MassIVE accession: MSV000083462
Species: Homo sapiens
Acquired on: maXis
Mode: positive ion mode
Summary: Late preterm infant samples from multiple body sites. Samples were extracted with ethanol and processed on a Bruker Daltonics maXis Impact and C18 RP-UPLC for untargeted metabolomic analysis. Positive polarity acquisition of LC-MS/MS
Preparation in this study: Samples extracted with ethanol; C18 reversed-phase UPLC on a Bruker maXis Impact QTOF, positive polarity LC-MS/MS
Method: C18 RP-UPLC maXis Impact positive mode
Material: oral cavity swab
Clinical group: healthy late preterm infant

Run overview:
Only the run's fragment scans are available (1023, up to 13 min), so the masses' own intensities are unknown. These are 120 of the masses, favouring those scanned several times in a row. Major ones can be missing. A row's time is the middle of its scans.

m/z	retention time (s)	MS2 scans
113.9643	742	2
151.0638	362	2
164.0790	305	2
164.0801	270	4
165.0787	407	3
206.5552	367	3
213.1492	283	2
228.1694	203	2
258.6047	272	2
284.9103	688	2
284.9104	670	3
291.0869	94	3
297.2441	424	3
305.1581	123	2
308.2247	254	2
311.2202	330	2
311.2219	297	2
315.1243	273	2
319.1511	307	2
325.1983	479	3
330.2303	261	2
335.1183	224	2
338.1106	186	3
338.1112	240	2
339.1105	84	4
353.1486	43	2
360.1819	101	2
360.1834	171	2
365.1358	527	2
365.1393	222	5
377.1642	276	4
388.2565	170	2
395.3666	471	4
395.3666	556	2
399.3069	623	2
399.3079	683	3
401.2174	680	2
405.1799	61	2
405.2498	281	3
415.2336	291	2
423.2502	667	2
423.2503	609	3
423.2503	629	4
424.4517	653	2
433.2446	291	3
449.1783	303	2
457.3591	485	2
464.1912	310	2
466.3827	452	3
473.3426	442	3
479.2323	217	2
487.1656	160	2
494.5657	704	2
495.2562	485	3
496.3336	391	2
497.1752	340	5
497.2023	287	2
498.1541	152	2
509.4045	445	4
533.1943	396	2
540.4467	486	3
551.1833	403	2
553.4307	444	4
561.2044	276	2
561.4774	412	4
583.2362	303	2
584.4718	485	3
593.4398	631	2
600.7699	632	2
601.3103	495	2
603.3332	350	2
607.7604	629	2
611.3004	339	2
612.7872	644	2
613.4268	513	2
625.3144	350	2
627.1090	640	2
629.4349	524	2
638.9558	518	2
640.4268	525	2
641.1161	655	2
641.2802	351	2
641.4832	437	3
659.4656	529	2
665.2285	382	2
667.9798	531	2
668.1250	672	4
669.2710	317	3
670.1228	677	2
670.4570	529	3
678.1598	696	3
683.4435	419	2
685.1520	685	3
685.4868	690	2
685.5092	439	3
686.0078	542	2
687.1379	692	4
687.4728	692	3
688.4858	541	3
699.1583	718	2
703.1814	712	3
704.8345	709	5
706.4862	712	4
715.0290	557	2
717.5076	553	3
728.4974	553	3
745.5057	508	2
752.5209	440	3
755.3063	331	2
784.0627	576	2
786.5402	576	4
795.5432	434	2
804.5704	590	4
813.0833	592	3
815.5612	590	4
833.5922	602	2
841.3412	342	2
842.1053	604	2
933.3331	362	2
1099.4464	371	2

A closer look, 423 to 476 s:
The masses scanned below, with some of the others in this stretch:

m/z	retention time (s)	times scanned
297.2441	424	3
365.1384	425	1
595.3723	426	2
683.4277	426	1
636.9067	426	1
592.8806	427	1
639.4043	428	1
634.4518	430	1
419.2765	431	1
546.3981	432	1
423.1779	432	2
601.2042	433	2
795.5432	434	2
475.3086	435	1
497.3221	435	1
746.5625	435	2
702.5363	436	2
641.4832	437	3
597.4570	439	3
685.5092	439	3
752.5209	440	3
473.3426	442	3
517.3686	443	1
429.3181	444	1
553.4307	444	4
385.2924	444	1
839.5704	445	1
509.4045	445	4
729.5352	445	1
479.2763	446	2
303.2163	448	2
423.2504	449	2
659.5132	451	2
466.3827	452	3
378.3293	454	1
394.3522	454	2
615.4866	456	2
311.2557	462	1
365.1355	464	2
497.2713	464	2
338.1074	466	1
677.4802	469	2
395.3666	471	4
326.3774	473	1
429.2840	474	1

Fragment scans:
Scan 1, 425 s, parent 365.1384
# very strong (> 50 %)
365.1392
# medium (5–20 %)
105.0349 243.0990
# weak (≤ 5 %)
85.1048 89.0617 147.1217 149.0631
Ion C20H22NaO5+, likely [M+Na]+ of C20H22O5; structure open. This scan alone may not settle the call.
Fragment ions: m/z 105.0349 C7H5O+ | m/z 243.0990 C13H16NaO3+ (C7H6O2 lost) | m/z 365.1392 C20H22NaO5+ (precursor)
Chance of each structure for C20H22O5 [M+Na]+: Di(propylene glycol) dibenzoate, CC(COCC(C)OC(=O)c1ccccc1)OC(=O)c1ccccc1 (0.20) | 2-(2-benzoyloxypropoxy)propyl benzoate, CC(COC(=O)c1ccccc1)OCC(C)OC(=O)c1ccccc1 (0.11) | 3-(3-benzoyloxypropoxy)propyl benzoate, O=C(OCCCOCCCOC(=O)c1ccccc1)c1ccccc1 (0.08) | not listed (0.61)

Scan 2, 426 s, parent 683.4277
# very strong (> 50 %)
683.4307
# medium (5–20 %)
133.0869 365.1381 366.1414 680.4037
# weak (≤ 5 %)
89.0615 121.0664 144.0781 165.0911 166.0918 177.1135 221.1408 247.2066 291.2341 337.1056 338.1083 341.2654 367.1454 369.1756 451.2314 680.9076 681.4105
Best ion formula, uncertain: C35H64NaO11+. This scan alone may not settle the call.
Fragment ions: m/z 89.0615 C4H9O2+ | m/z 121.0664 C8H9O+ | m/z 133.0869 C6H13O3+ | m/z 177.1135 C8H17O4+ | m/z 221.1408 C10H21O5+ | m/z 341.2654 C18H38NaO4+ | m/z 451.2314 C22H36NaO8+ | m/z 683.4307 C35H64NaO11+ (precursor)
Chance of each structure for C35H64O11 [M+Na]+: CCCCCCCCCc1ccc(OCCOCCOCCOCCOCCOCCOCCOCCOCCOCCO)cc1 (0.36) | not listed (0.64)

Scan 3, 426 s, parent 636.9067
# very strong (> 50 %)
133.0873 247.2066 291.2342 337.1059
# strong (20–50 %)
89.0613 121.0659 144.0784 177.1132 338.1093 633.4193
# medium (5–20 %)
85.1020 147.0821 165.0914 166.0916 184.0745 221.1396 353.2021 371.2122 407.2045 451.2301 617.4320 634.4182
Low-mass fragments fit 89.0613 C4H9O2+, 85.1020 C6H13+. Possible markers: 89.0613 (polyethylene glycol unit).

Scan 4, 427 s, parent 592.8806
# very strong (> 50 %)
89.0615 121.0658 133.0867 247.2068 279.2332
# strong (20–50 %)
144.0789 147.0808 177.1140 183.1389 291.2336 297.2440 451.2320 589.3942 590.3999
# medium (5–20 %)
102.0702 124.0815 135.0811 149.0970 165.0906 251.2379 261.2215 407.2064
Low-mass fragments fit 89.0615 C4H9O2+. Possible markers: 89.0615 (polyethylene glycol unit).

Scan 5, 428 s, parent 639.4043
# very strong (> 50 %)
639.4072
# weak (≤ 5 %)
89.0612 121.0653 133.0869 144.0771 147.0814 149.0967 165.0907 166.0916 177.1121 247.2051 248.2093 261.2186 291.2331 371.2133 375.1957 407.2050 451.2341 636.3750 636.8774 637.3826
Likely Nonoxynol-9, CCCCCCCCCc1ccc(OCCOCCOCCOCCOCCOCCOCCOCCOCCO)cc1 (C33H60O10, [M+Na]+).
Fragment ions: m/z 89.0612 C4H9O2+ (piece *CCOCCO) | m/z 121.0653 C8H9O+ | m/z 133.0869 C6H13O3+ (piece *CCOCCOCCO) | m/z 147.0814 C10H11O+ | m/z 149.0967 C10H13O+ | m/z 177.1121 C8H17O4+ (piece *CCOCCOCCOCCO) | m/z 261.2186 C16H30NaO+ | m/z 407.2050 C20H32NaO7+ | m/z 451.2341 C22H36NaO8+ (C11H24O2 lost) | m/z 639.4072 C33H60NaO10+ (precursor)
Chance of each structure for C33H60O10 [M+Na]+: Nonoxynol-9, CCCCCCCCCc1ccc(OCCOCCOCCOCCOCCOCCOCCOCCOCCO)cc1 (0.76) | not listed (0.24)

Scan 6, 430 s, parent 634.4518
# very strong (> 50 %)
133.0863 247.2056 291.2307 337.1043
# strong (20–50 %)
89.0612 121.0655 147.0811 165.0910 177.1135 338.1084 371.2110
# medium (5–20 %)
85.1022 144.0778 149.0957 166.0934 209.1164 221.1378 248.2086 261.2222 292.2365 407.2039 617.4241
Elutes with scan 5, and the two masses fit one molecule, C33H60O10, as [M+Na]+ there and [M+NH4]+ here. [M+NH4]+ of C33H60O10; best candidate, uncertain: Nonoxynol-9, CCCCCCCCCc1ccc(OCCOCCOCCOCCOCCOCCOCCOCCOCCO)cc1.
Fragment ions: m/z 85.1022 C6H13+ | m/z 89.0612 C4H9O2+ | m/z 121.0655 C8H9O+ | m/z 133.0863 C6H13O3+ | m/z 147.0811 C10H11O+ | m/z 149.0957 C10H13O+ | m/z 165.0910 C10H13O2+ | m/z 177.1135 C8H17O4+ | m/z 209.1164 C12H17O3+ | m/z 221.1378 C10H21O5+ | m/z 247.2056 C17H27O+ | m/z 261.2222 C18H29O+ | m/z 291.2307 C19H31O2+ | m/z 617.4241 C33H61O10+ (NH3 lost)
Chance of each structure for C33H60O10 [M+NH4]+: Nonoxynol-9, CCCCCCCCCc1ccc(OCCOCCOCCOCCOCCOCCOCCOCCOCCO)cc1 (0.51) | CCC(C)CCC(CC)c1ccc(OCCOCCOCCOCCOCCOCCOCCOCCOCCO)cc1 (0.07) | CCC(C)CC(C)(CC)c1ccc(OCCOCCOCCOCCOCCOCCOCCOCCOCCO)cc1 (0.06) | CCCCCCC(C)(C)c1ccc(OCCOCCOCCOCCOCCOCCOCCOCCOCCO)cc1 (0.05) | not listed (0.31)

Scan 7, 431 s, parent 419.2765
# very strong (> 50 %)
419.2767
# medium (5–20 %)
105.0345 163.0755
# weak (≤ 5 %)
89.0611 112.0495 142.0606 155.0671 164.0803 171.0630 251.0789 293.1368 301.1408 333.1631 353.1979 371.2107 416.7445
Low-mass fragments fit 112.0495 C4H6N3O+, 89.0611 C4H9O2+.

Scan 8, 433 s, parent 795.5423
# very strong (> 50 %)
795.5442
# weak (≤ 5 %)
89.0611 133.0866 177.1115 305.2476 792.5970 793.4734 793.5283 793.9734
Best ion formula, uncertain: C39H80NaO14+. This ion alone may not settle the call.

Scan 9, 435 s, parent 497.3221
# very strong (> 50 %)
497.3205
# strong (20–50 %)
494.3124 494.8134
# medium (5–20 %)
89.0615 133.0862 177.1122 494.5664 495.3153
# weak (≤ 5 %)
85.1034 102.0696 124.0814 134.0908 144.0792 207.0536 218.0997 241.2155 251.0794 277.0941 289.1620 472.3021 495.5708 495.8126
Low-mass fragments fit 89.0615 C4H9O2+, 85.1034 C6H13+. Possible markers: 89.0615 (polyethylene glycol unit).

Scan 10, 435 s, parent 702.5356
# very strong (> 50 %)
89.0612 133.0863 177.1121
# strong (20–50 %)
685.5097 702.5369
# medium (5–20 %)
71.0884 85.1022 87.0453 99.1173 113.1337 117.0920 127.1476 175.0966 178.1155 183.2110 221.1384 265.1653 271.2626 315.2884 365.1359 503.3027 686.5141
[M+NH4]+ of C35H72O12; a weak lead is CCCCCCCCCCCCCOCCOCCOCCOCCOCCOCCOCCOCCOCCOCCOCCO or something close to it.
Fragment ions: m/z 85.1022 C6H13+ | m/z 87.0453 C4H7O2+ | m/z 89.0612 C4H9O2+ | m/z 99.1173 C7H15+ | m/z 113.1337 C8H17+ | m/z 117.0920 C6H13O2+ | m/z 127.1476 C9H19+ | m/z 133.0863 C6H13O3+ | m/z 175.0966 C8H15O4+ | m/z 177.1121 C8H17O4+ | m/z 183.2110 C13H27+ | m/z 221.1384 C10H21O5+ | m/z 265.1653 C12H25O6+ | m/z 271.2626 C17H35O2+ | m/z 315.2884 C19H39O3+ | m/z 503.3027 C22H47O12+ (C13H29N lost) | m/z 685.5097 C35H73O12+ (NH3 lost) | m/z 702.5369 C35H76NO12+ (precursor)
Chance of each structure for C35H72O12 [M+NH4]+: CCCCCCCCCCCCCOCCOCCOCCOCCOCCOCCOCCOCCOCCOCCOCCO (0.41) | CC(C)CCCCCCCCCCOCCOCCOCCOCCOCCOCCOCCOCCOCCOCCOCCO (0.07) | not listed (0.52)

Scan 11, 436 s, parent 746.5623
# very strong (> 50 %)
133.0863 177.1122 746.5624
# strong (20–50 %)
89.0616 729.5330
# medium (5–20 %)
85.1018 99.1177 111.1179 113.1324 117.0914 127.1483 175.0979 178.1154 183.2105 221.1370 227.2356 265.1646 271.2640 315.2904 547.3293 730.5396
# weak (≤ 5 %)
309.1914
Best ion formula, uncertain: C37H80NO13+.
Fragment ions: m/z 85.1018 C6H13+ | m/z 89.0616 C4H9O2+ | m/z 99.1177 C7H15+ | m/z 111.1179 C8H15+ | m/z 113.1324 C8H17+ | m/z 117.0914 C6H13O2+ | m/z 127.1483 C9H19+ | m/z 133.0863 C6H13O3+ | m/z 175.0979 C8H15O4+ | m/z 177.1122 C8H17O4+ | m/z 183.2105 C13H27+ | m/z 221.1370 C10H21O5+ | m/z 227.2356 C15H31O+ | m/z 265.1646 C12H25O6+ | m/z 271.2640 C17H35O2+ | m/z 309.1914 C14H29O7+ | m/z 315.2904 C19H39O3+ | m/z 547.3293 C24H51O13+ (C13H29N lost) | m/z 729.5330 C37H77O13+ (NH3 lost) | m/z 730.5396 C36H76NO13+ (CH4 lost) | m/z 746.5624 C37H80NO13+ (precursor)
Chance of each structure for C37H76O13 [M+NH4]+: CCCCCCCCCCCCCOCCOCCOCCOCCOCCOCCOCCOCCOCCOCCOCCOCCO (0.28) | CC(C)CCCCCCCCCCOCCOCCOCCOCCOCCOCCOCCOCCOCCOCCOCCOCCO (0.04) | CCCCCCC(CCCCC)COCCOCCOCCOCCOCCOCCOCCOCCOCCOCCOCCOCCO (0.03) | not listed (0.65)

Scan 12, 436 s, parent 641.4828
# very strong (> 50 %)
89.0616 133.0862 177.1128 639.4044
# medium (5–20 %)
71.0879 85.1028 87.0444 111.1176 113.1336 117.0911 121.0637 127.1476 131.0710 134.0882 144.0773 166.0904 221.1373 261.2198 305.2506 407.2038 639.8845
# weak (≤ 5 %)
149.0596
Ion C33H69O11+, likely [M+H]+ of C33H68O11; structure open. This scan alone may not settle the call.
Fragment ions: m/z 85.1028 C6H13+ | m/z 87.0444 C4H7O2+ | m/z 89.0616 C4H9O2+ | m/z 111.1176 C8H15+ | m/z 113.1336 C8H17+ | m/z 117.0911 C6H13O2+ | m/z 121.0637 C8H9O+ | m/z 127.1476 C9H19+ | m/z 131.0710 C6H11O3+ | m/z 133.0862 C6H13O3+ | m/z 149.0596 C9H9O2+ | m/z 177.1128 C8H17O4+ | m/z 221.1373 C10H21O5+ | m/z 261.2198 C18H29O+ | m/z 305.2506 C20H33O2+
Chance of each structure for C33H68O11 [M+H]+: C13-Alcohol-10-ethoxylate, CCCCCCCCCCCCCOCCOCCOCCOCCOCCOCCOCCOCCOCCOCCO (0.27) | not listed (0.73)

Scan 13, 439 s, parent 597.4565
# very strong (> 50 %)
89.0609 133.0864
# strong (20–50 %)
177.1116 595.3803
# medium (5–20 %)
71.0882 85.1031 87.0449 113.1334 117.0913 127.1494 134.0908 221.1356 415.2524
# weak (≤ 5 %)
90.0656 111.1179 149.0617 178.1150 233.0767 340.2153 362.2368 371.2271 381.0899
Ion C31H65O10+, likely [M+H]+ of C31H64O10; structure open. Likely class: Organooxygen compounds. This scan alone may not settle the call.
Fragment ions: m/z 85.1031 C6H13+ | m/z 87.0449 C4H7O2+ | m/z 89.0609 C4H9O2+ | m/z 111.1179 C8H15+ | m/z 113.1334 C8H17+ | m/z 117.0913 C6H13O2+ | m/z 127.1494 C9H19+ | m/z 133.0864 C6H13O3+ | m/z 149.0617 C9H9O2+ | m/z 177.1116 C8H17O4+ | m/z 221.1356 C17H17+ | m/z 371.2271 C16H35O9+ | m/z 415.2524 C18H39O10+ (C13H26 lost)
Chance of each structure for C31H64O10 [M+H]+: CCCCCCCCCCCCCOCCOCCOCCOCCOCCOCCOCCOCCOCCO (0.23) | CC(C)CCCCCCCCCCOCCOCCOCCOCCOCCOCCOCCOCCOCCO (0.04) | CCCCCCCCCCC(C)COCCOCCOCCOCCOCCOCCOCCOCCOCCO (0.03) | not listed (0.70)

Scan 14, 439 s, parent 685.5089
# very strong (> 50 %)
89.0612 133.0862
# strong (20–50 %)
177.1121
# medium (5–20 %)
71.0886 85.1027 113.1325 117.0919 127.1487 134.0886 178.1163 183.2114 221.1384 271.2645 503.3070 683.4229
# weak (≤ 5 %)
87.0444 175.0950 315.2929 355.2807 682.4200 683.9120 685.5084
Appears at about the same time as scan 10, and the two masses fit one molecule, C35H72O12, as [M+NH4]+ there and [M+H]+ here. That would make the ion C35H73O12+.
Fragment ions: m/z 85.1027 C6H13+ | m/z 87.0444 C4H7O2+ | m/z 89.0612 C4H9O2+ | m/z 113.1325 C8H17+ | m/z 117.0919 C6H13O2+ | m/z 127.1487 C9H19+ | m/z 133.0862 C6H13O3+ | m/z 177.1121 C8H17O4+ | m/z 183.2114 C13H27+ | m/z 221.1384 C10H21O5+ | m/z 271.2645 C17H35O2+ | m/z 315.2929 C19H39O3+ | m/z 503.3070 C22H47O12+ (C13H26 lost) | m/z 685.5084 C35H73O12+ (precursor)
Chance of each structure for C35H72O12 [M+H]+: CCCCCCCCCCCCCOCCOCCOCCOCCOCCOCCOCCOCCOCCOCCOCCO (0.42) | CC(C)CCCCCCCCCCOCCOCCOCCOCCOCCOCCOCCOCCOCCOCCOCCO (0.05) | not listed (0.53)

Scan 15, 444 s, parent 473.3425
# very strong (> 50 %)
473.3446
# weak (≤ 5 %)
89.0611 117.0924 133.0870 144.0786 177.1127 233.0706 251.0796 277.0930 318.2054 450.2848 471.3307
Best ion formula, uncertain: C24H50NaO7+.
Fragment ions: m/z 117.0924 C6H13O2+ | m/z 473.3446 C24H50NaO7+ (precursor)
Chance of each structure for C24H50O7 [M+Na]+: Hexaethylene glycol monododecyl ether, CCCCCCCCCCCCOCCOCCOCCOCCOCCOCCO (0.40) | not listed (0.60)

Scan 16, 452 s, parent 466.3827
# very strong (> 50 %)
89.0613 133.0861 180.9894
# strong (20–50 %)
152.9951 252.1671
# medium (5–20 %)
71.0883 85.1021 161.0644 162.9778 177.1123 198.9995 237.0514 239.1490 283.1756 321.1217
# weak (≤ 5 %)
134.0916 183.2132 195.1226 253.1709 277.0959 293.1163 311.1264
Low-mass fragments fit 89.0613 C4H9O2+, 85.1021 C6H13+. Possible markers: 89.0613 (polyethylene glycol unit).

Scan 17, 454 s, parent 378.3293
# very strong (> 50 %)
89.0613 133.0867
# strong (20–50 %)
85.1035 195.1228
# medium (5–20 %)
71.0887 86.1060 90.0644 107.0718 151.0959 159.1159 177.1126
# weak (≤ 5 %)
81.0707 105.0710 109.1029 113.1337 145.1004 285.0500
Low-mass fragments fit 89.0613 C4H9O2+, 85.1035 C6H13+. Possible markers: 89.0613 (polyethylene glycol unit).

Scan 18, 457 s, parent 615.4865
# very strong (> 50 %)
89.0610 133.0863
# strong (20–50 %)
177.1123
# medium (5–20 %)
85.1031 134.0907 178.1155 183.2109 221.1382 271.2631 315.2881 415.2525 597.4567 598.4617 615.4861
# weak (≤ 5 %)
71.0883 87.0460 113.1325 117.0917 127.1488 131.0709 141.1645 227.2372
Low-mass fragments fit 89.0610 C4H9O2+, 85.1031 C6H13+. Possible markers: 89.0610 (polyethylene glycol unit).

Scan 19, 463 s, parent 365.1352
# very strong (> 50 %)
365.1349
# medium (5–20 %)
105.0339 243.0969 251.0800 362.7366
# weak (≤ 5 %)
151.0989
Best ion formula, uncertain: C20H22NaO5+. This scan alone may not settle the call.

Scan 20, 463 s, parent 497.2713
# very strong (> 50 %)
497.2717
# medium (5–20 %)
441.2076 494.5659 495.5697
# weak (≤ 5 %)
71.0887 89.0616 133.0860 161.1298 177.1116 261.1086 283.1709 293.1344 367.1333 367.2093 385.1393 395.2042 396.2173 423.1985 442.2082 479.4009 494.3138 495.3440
Best ion formula, uncertain: C24H42NaO9+. This scan alone may not settle the call.
Fragment ions: m/z 89.0616 C4H9O2+ | m/z 133.0860 C6H13O3+ | m/z 177.1116 C8H17O4+ | m/z 261.1086 C13H18NaO4+ | m/z 293.1344 C14H22NaO5+ | m/z 423.1985 C20H32NaO8+ (C4H10O lost) | m/z 441.2076 C20H34NaO9+ (C4H8 lost) | m/z 497.2717 C24H42NaO9+ (precursor)

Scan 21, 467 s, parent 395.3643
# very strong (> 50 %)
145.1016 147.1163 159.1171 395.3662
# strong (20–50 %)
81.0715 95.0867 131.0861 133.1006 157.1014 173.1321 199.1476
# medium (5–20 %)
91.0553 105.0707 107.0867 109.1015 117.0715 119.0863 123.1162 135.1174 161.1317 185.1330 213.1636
Best ion formula, uncertain: C29H47+. Likely class: Steroids and steroid derivatives.
Fragment ions: m/z 81.0715 C6H9+ | m/z 91.0553 C7H7+ | m/z 95.0867 C7H11+ | m/z 105.0707 C8H9+ | m/z 107.0867 C8H11+ | m/z 109.1015 C8H13+ | m/z 117.0715 C9H9+ | m/z 119.0863 C9H11+ | m/z 123.1162 C9H15+ | m/z 131.0861 C10H11+ | m/z 133.1006 C10H13+ | m/z 135.1174 C10H15+ | m/z 145.1016 C11H13+ | m/z 147.1163 C11H15+ | m/z 157.1014 C12H13+ | m/z 159.1171 C12H15+ | m/z 161.1317 C12H17+ | m/z 173.1321 C13H17+ | m/z 185.1330 C14H17+ | m/z 199.1476 C15H19+ (C14H28 lost) | m/z 213.1636 C16H21+ (C13H26 lost) | m/z 395.3662 C29H47+ (precursor)
Chance of each structure: Ikshusterol, CCC(CCC(C)C1CCC2C3C(O)C=C4CC(O)CCC4(C)C3CCC12C)C(C)C as [M+H-2H2O]+ (0.19) | Stigmast-4-ene-3,6-diol, CCC(CCC(C)C1CCC2C3CC(O)C4=CC(O)CCC4(C)C3CCC12C)C(C)C as [M+H-2H2O]+ (0.04) | CCC(CCC(C)C1CCC2C3C=CC4=CC=CCC4(C)C3CCC12C)C(C)C as [M+H]+ (0.04) | not listed (0.73)

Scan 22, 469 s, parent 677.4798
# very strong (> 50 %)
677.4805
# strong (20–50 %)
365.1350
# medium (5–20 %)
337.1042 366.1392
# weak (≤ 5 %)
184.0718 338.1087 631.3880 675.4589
Best ion formula, uncertain: C34H70NaO11+. This ion alone may not settle the call.

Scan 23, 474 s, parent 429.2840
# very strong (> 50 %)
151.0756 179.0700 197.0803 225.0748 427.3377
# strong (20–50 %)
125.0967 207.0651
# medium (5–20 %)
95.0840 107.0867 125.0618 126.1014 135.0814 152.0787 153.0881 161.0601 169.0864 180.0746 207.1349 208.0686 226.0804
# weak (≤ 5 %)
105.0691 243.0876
Ion C23H41O7+, likely [M+H]+ of C23H40O7; structure open. This scan alone may not settle the call.
Fragment ions: m/z 105.0691 C8H9+ | m/z 107.0867 C8H11+ | m/z 125.0618 C7H9O2+ | m/z 125.0967 C8H13O+ | m/z 135.0814 C9H11O+ | m/z 151.0756 C9H11O2+ | m/z 161.0601 C10H9O2+ | m/z 169.0864 C9H13O3+ | m/z 179.0700 C10H11O3+ | m/z 197.0803 C10H13O4+ | m/z 207.0651 C11H11O4+ | m/z 225.0748 C11H13O5+ | m/z 243.0876 C11H15O6+ (C12H26O lost)

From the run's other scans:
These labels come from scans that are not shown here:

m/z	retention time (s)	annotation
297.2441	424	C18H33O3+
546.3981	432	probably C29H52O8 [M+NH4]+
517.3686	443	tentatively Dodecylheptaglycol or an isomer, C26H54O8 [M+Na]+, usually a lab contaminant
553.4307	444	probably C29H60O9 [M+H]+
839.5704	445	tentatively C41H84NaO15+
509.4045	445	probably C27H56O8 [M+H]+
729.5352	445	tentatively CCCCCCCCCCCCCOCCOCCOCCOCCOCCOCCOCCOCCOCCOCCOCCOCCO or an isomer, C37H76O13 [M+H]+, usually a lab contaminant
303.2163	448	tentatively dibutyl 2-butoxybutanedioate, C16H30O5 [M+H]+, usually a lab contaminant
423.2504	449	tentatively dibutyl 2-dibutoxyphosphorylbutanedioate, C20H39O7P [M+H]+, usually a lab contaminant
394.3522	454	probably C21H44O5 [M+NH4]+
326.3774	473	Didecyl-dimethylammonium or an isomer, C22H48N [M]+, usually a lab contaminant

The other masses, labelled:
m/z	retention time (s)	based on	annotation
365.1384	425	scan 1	probably C20H22O5 [M+Na]+
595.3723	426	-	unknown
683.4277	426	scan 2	tentatively C35H64NaO11+
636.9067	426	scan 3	unknown
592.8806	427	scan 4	unknown
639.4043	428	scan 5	likely Nonoxynol-9, C33H60O10 [M+Na]+, usually a lab contaminant
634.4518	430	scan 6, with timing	probably [M+NH4]+ of the molecule that gives 639.4043 (likely Nonoxynol-9), usually a lab contaminant
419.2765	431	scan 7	unknown
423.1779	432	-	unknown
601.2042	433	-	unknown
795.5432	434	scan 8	tentatively C39H80NaO14+
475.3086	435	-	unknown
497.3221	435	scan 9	unknown
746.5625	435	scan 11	tentatively C37H80NO13+
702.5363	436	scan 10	tentatively CCCCCCCCCCCCCOCCOCCOCCOCCOCCOCCOCCOCCOCCOCCOCCO or an isomer, C35H72O12 [M+NH4]+, usually a lab contaminant
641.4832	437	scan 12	probably C33H68O11 [M+H]+
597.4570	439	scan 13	probably C31H64O10 [M+H]+
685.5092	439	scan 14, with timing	probably [M+H]+ of the molecule that gives 702.5363 (C35H72O12), usually a lab contaminant
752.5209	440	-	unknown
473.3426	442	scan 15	tentatively C24H50NaO7+
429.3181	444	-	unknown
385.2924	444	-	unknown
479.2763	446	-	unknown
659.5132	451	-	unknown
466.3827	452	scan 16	unknown
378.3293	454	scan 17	unknown
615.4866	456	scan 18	unknown
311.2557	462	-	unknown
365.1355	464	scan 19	tentatively C20H22NaO5+
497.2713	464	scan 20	tentatively C24H42NaO9+
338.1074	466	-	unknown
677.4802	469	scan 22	tentatively C34H70NaO11+
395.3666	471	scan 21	tentatively C29H47+
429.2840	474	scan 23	probably C23H40O7 [M+H]+

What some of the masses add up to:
- At 428 s, 2 masses probably come from one molecule, likely Nonoxynol-9 (C33H60O10), usually a lab contaminant: 639.4043 [M+Na]+ and 634.4518 [M+NH4]+.
- At 436 s, 2 masses probably come from one molecule, tentatively CCCCCCCCCCCCCOCCOCCOCCOCCOCCOCCOCCOCCOCCOCCOCCO or an isomer (C35H72O12), usually a lab contaminant: 702.5363 [M+NH4]+ and 685.5092 [M+H]+.